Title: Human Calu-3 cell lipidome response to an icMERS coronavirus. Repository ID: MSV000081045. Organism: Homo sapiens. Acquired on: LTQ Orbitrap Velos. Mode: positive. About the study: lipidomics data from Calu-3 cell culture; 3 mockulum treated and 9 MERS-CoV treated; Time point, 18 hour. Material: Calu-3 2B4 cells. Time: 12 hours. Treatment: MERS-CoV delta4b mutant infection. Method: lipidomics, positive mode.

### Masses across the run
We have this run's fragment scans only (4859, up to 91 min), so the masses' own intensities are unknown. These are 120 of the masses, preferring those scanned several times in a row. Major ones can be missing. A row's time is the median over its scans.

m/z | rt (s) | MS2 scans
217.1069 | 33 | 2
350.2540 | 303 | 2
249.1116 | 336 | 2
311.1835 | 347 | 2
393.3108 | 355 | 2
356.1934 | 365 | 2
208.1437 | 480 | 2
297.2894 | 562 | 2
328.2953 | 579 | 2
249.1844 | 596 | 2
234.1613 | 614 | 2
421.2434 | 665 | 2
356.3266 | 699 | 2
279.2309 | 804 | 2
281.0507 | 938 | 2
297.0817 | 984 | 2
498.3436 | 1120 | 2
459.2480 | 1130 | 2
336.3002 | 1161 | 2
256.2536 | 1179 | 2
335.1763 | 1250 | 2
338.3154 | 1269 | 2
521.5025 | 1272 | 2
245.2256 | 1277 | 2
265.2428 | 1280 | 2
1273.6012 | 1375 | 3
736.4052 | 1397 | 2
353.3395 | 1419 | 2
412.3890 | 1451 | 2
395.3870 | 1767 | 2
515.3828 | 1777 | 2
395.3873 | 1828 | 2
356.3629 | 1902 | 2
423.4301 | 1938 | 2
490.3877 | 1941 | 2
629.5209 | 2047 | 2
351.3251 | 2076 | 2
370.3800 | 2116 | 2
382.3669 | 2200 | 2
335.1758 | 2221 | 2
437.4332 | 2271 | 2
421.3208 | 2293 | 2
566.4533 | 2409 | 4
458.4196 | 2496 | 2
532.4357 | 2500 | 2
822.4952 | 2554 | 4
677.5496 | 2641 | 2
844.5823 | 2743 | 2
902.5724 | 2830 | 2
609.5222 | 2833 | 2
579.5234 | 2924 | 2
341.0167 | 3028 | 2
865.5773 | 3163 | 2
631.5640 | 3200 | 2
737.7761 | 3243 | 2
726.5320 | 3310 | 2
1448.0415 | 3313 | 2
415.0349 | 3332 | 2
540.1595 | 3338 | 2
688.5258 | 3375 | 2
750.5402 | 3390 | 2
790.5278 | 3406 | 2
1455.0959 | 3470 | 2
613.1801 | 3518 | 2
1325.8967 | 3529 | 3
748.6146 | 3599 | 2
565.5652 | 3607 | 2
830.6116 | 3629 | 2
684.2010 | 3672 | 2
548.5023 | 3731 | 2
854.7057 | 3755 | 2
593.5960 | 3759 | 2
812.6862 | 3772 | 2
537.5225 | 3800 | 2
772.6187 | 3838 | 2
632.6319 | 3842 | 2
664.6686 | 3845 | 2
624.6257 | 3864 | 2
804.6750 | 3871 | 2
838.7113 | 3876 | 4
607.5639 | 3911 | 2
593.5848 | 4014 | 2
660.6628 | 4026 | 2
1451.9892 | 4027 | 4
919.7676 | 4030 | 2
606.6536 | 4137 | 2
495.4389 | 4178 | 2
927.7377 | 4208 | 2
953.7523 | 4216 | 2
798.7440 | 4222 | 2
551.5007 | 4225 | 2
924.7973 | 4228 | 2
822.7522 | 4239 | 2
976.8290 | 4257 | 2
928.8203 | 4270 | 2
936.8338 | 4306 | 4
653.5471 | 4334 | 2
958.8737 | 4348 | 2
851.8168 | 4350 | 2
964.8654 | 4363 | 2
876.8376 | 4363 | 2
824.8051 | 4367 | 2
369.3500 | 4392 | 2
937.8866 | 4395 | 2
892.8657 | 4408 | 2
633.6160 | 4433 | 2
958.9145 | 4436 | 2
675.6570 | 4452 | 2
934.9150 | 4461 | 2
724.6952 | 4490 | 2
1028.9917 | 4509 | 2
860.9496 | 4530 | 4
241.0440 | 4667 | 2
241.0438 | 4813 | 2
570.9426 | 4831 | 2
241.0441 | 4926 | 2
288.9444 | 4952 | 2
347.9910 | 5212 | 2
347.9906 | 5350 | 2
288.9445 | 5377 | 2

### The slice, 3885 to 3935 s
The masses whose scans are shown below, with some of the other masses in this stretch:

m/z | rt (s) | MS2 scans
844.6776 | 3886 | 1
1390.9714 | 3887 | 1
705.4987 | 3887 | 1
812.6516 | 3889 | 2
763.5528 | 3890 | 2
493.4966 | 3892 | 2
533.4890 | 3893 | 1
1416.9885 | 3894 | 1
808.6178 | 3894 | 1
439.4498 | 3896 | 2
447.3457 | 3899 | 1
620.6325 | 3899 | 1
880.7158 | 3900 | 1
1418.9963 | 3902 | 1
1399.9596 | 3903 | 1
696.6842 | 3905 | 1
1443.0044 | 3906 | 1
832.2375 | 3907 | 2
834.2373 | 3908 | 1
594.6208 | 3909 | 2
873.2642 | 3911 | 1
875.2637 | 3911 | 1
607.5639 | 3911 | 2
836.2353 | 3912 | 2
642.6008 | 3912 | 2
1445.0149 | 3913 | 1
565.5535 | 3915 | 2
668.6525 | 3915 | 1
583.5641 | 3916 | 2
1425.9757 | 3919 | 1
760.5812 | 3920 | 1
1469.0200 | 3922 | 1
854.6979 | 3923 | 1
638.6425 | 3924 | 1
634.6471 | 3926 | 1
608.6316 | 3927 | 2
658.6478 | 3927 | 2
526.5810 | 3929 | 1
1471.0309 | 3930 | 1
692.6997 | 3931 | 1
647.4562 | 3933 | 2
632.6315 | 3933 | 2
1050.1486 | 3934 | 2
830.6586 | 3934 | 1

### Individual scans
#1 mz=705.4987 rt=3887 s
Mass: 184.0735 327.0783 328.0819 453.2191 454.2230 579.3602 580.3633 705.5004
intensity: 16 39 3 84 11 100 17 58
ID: C45H70O4P+; most likely C45H69O4P as [M+H]+. No structure assigned. (p = 0.71). Class: Organic phosphoric acids and derivatives.
Structure candidates for C45H69O4P [M+H]+, most likely first: tris(4-nonylphenyl) phosphate, CCCCCCCCCc1ccc(OP(=O)(Oc2ccc(CCCCCCCCC)cc2)Oc2ccc(CCCCCCCCC)cc2)cc1, p=9%; tris(2-nonylphenyl) phosphate, CCCCCCCCCc1ccccc1OP(=O)(Oc1ccccc1CCCCCCCCC)Oc1ccccc1CCCCCCCCC, p=8%; tris[2-(7-methyloctyl)phenyl] phosphate, CC(C)CCCCCCc1ccccc1OP(=O)(Oc1ccccc1CCCCCCC(C)C)Oc1ccccc1CCCCCCC(C)C, p=4%; none of these, p=79%
Fragment ions: 327.0783: C18H16O4P+; 453.2191: C27H34O4P+; 579.3602: C36H52O4P+; 705.5004: C45H70O4P+ (precursor)

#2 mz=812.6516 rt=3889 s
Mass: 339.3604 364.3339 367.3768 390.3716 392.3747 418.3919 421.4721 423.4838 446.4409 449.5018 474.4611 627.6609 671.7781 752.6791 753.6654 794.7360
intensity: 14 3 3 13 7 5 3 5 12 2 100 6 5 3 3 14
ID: Ion formula C47H91NO7P+; adduct and structure open. A better scan would help confirm this.

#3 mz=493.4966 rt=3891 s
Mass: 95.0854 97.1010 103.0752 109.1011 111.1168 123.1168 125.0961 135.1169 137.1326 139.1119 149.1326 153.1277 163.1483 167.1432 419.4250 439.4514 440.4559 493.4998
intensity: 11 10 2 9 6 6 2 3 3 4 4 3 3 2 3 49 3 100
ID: Tentative composition C33H65O2+. A better scan would help confirm this. (p = 0.72).
Fragment ions: 95.0854: C7H11+; 97.1010: C7H13+; 103.0752: C5H11O2+; 109.1011: C8H13+; 111.1168: C8H15+; 123.1168: C9H15+; 125.0961: C8H13O+; 135.1169: C10H15+; 137.1326: C10H17+; 139.1119: C9H15O+; 149.1326: C11H17+; 153.1277: C10H17O+; 163.1483: C12H19+; 167.1432: C11H19O+; 419.4250: C29H55O+ (loss of C4H10O); 439.4514: C29H59O2+ (loss of C4H6); 493.4998: C33H65O2+ (precursor)

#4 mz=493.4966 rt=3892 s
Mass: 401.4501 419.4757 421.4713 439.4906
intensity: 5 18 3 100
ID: Tentative composition C33H65O2+. A better scan would help confirm this.

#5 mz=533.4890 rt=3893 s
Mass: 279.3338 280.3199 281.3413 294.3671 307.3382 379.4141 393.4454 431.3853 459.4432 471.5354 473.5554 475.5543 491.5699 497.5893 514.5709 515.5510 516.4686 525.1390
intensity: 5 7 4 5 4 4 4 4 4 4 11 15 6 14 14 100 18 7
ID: Tentative composition C33H66NaO3+. This ion alone may not settle the call.

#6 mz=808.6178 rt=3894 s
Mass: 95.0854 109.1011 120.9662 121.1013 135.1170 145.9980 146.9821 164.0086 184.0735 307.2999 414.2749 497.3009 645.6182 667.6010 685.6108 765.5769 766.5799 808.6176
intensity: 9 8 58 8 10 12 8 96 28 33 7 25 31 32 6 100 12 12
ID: Tentative composition C47H87NO7P+. (p = 0.80). Class: Glycerophospholipids.
Fragment ions: 95.0854: C7H11+; 109.1011: C8H13+; 121.1013: C9H13+; 135.1170: C10H15+; 184.0735: C5H15NO4P+; 307.2999: C21H39O+; 497.3009: C27H46O6P+; 645.6182: C43H81O3+; 667.6010: C45H79O3+; 685.6108: C45H81O4+; 765.5769: C45H82O7P+ (loss of C2H5N); 808.6176: C47H87NO7P+ (precursor)

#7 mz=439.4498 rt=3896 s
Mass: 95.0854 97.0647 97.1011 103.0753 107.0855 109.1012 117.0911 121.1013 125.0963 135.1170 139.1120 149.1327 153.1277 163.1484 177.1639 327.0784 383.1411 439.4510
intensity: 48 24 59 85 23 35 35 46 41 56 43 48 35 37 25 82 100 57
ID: C29H59O2+; most likely C29H58O2 as [M+H]+. No structure assigned. (p = 0.95). Class: Fatty Acyls.
Structure candidates for C29H58O2 [M+H]+, most likely first: Methyl octacosanoate, CCCCCCCCCCCCCCCCCCCCCCCCCCCC(=O)OC, p=24%; ethyl heptacosanoate, CCCCCCCCCCCCCCCCCCCCCCCCCCC(=O)OCC, p=4%; pentyl tetracosanoate, CCCCCCCCCCCCCCCCCCCCCCCC(=O)OCCCCC, p=4%; none of these, p=68%
Fragment ions: 95.0854: C7H11+; 97.0647: C6H9O+; 97.1011: C7H13+; 103.0753: C5H11O2+; 107.0855: C8H11+; 109.1012: C8H13+; 117.0911: C6H13O2+; 121.1013: C9H13+; 125.0963: C8H13O+; 135.1170: C10H15+; 139.1120: C9H15O+; 149.1327: C11H17+; 153.1277: C10H17O+; 163.1484: C12H19+; 177.1639: C13H21+; 439.4510: C29H59O2+ (precursor)

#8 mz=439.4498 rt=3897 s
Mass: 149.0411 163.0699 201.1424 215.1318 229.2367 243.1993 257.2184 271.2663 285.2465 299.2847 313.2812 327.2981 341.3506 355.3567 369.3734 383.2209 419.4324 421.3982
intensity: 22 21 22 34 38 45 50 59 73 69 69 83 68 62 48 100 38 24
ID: Tentative composition C29H59O2+. A better scan would help confirm this. Some main peaks are unassigned, so the spectrum may be mixed.

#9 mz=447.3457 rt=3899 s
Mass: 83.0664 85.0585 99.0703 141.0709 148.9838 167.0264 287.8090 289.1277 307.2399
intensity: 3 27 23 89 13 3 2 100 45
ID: Tentative composition C28H47O4+. A better scan would help confirm this. Some main peaks are unassigned, so the spectrum may be mixed.

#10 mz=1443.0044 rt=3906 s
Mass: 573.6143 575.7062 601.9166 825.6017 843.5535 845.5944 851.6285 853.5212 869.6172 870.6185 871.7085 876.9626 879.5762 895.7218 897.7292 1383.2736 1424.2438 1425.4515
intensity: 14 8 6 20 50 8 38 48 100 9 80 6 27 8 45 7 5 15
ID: Tentative composition C79H146NO17P2+. A better scan would help confirm this. Some main peaks are unassigned, so the spectrum may be mixed.

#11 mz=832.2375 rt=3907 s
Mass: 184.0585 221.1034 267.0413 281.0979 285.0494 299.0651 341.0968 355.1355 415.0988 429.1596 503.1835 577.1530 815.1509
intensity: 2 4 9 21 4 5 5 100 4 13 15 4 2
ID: Likely siloxane background ion. A better scan would help confirm this. (p = 0.93)

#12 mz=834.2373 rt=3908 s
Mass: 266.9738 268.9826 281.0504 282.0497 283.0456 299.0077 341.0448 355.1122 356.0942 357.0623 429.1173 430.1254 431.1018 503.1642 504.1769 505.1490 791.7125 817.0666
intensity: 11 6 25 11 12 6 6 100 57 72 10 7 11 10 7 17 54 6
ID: Likely siloxane background ion. A better scan would help confirm this. (p = 0.93)

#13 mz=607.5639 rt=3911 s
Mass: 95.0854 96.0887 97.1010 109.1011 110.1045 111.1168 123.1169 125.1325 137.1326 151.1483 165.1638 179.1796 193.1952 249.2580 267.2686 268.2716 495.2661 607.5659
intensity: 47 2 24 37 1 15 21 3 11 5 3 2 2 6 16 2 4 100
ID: Ion formula C39H75O4+; adduct and structure open. (p = 1.00). Class: Glycerolipids.
Fragment ions: 95.0854: C7H11+; 97.1010: C7H13+; 109.1011: C8H13+; 111.1168: C8H15+; 123.1169: C9H15+; 125.1325: C9H17+; 137.1326: C10H17+; 151.1483: C11H19+; 165.1638: C12H21+; 249.2580: C18H33+; 267.2686: C18H35O+; 607.5659: C39H75O4+ (precursor)

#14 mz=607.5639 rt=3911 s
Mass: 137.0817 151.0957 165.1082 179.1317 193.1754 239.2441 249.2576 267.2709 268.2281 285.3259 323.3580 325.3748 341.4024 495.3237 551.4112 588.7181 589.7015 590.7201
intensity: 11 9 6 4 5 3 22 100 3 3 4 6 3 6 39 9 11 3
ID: Tentative composition C39H75O4+.

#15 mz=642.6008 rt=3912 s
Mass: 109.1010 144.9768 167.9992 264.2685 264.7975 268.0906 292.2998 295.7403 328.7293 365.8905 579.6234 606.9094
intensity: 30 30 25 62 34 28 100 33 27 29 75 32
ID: Tentative composition C39H80NO5+.

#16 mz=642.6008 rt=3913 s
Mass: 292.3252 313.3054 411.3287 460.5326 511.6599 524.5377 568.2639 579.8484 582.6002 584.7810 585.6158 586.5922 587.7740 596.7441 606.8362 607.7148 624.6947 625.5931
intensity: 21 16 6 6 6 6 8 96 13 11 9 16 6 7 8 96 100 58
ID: Tentative composition C39H80NO5+.

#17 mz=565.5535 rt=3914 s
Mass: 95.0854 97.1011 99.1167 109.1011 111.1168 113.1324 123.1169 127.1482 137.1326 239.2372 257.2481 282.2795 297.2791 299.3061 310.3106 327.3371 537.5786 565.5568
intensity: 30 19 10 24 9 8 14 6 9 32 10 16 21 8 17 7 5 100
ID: Tentative composition C37H73O3+. This ion alone may not settle the call. (p = 0.53).
Fragment ions: 95.0854: C7H11+; 97.1011: C7H13+; 99.1167: C7H15+; 109.1011: C8H13+; 111.1168: C8H15+; 113.1324: C8H17+; 123.1169: C9H15+; 127.1482: C9H19+; 137.1326: C10H17+; 239.2372: C16H31O+; 257.2481: C16H33O2+; 297.2791: C19H37O2+; 565.5568: C37H73O3+ (precursor)

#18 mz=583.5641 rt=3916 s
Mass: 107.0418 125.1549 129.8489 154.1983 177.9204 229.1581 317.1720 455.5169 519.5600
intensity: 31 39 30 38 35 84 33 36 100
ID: Tentative composition C37H75O4+. A better scan would help confirm this.

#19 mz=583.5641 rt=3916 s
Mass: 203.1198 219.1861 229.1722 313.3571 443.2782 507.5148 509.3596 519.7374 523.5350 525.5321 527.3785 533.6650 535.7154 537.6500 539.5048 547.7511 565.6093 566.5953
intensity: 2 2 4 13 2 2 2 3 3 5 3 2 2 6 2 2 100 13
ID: Tentative composition C37H75O4+. A better scan would help confirm this.

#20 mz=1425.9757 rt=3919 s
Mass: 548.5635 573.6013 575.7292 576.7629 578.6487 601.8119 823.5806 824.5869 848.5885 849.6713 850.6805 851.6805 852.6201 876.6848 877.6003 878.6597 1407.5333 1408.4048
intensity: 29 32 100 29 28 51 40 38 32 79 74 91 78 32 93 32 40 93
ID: Tentative composition C79H143O17P2+. This ion alone may not settle the call. Some main peaks are unassigned, so the spectrum may be mixed.

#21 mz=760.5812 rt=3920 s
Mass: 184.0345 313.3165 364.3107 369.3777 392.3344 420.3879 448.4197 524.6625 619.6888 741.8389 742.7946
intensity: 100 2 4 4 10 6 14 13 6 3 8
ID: Tentative composition C42H83NO8P+. A better scan would help confirm this.

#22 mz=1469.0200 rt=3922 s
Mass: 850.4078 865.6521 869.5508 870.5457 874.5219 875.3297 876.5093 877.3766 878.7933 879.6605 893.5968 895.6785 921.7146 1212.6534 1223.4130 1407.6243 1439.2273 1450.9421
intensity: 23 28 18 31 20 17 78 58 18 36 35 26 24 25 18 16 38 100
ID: Tentative composition C81H148NO17P2+. A better scan would help confirm this. Some main peaks are unassigned, so the spectrum may be mixed.

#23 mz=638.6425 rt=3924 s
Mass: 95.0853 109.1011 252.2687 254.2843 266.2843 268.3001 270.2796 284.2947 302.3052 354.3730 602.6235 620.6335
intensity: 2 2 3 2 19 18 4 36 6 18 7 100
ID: Probably Cer 41:0;O2, C41H83NO3, as [M+H]+. (p = 0.82).
Fragment ions: 266.2843: C18H36N+; 268.3001: C18H38N+; 270.2796: C17H36NO+; 284.2947: C18H38NO+; 302.3052: C18H40NO2+; 354.3730: C23H48NO+; 602.6235: C41H80NO+ (loss of 2 H2O); 620.6335: C41H82NO2+ (loss of H2O)

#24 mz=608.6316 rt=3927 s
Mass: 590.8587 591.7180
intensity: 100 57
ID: Tentative composition C40H82NO2+. Some main peaks are unassigned, so the spectrum may be mixed.

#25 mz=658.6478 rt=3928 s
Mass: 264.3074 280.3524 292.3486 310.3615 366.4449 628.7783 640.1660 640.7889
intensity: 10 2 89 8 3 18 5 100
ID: Ion formula C44H84NO2+; adduct and structure open. A better scan would help confirm this. Some main peaks are unassigned, so the spectrum may be mixed.

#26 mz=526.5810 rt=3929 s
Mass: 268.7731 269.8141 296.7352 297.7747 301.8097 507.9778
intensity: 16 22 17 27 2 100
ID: Likely inorganic or metal-containing ion. (p = 0.65)

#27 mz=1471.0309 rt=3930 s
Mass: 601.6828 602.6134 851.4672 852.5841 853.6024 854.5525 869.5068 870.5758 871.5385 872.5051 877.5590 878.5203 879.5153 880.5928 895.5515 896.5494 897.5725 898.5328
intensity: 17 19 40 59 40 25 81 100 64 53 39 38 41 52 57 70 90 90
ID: Tentative composition C81H150NO17P2+. A better scan would help confirm this. Some main peaks are unassigned, so the spectrum may be mixed.

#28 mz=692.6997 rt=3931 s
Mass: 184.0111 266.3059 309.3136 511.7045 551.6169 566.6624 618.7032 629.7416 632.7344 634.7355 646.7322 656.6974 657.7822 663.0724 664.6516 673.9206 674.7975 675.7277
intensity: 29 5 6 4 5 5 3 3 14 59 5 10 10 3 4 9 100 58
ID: Likely inorganic or metal-containing ion. (p = 0.65)

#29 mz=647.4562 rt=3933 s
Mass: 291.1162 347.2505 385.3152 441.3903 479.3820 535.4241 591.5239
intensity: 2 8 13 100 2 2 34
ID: Ion formula C42H64O3P+; adduct and structure open. A better scan would help confirm this. Some main peaks are unassigned, so the spectrum may be mixed.

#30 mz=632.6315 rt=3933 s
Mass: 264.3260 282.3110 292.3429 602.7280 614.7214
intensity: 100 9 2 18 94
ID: Tentative composition C42H82NO2+. A better scan would help confirm this. Some main peaks are unassigned, so the spectrum may be mixed.

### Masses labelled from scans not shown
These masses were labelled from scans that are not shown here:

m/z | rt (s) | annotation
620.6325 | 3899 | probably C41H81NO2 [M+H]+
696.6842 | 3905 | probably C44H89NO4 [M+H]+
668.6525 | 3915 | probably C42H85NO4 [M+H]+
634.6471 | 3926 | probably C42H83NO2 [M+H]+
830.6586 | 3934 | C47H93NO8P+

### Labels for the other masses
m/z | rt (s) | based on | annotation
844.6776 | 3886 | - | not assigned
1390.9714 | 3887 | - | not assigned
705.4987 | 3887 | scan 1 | probably C45H69O4P [M+H]+
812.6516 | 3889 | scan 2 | probably C47H91NO7P+
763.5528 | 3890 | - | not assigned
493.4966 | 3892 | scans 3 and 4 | tentatively C33H65O2+
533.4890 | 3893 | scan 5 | tentatively C33H66NaO3+
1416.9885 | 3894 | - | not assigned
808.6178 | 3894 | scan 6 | tentatively C47H87NO7P+
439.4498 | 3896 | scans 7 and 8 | probably C29H58O2 [M+H]+
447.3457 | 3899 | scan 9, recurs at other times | tentatively C28H47O4+ (the spectrum may be mixed) (perhaps background, or a peak's tail)
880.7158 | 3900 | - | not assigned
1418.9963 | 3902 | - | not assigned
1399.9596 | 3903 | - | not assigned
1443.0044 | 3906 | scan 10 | tentatively C79H146NO17P2+ (the spectrum may be mixed)
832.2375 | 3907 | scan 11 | probably a siloxane background ion
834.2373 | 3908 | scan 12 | probably a siloxane background ion
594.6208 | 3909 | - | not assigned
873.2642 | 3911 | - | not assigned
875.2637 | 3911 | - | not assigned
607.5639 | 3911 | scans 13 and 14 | C39H75O4+
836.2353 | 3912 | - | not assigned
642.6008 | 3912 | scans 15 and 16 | tentatively C39H80NO5+
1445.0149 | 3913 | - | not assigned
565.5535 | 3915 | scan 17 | tentatively C37H73O3+
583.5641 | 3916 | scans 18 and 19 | tentatively C37H75O4+
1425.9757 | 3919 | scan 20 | tentatively C79H143O17P2+ (the spectrum may be mixed)
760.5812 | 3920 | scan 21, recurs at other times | tentatively C42H83NO8P+ (perhaps background, or a peak's tail)
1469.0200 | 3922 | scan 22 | tentatively C81H148NO17P2+ (the spectrum may be mixed)
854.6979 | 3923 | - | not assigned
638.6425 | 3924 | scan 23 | likely Cer 41:0;O2, C41H83NO3 [M+H]+
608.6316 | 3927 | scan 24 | tentatively C40H82NO2+ (the spectrum may be mixed)
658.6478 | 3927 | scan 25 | probably C44H84NO2+ (the spectrum may be mixed)
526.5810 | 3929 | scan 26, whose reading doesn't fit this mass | not assigned
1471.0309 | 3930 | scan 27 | tentatively C81H150NO17P2+ (the spectrum may be mixed)
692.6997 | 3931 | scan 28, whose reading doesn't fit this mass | not assigned
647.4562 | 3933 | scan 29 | probably C42H64O3P+ (the spectrum may be mixed)
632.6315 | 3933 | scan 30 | tentatively C42H82NO2+ (the spectrum may be mixed)
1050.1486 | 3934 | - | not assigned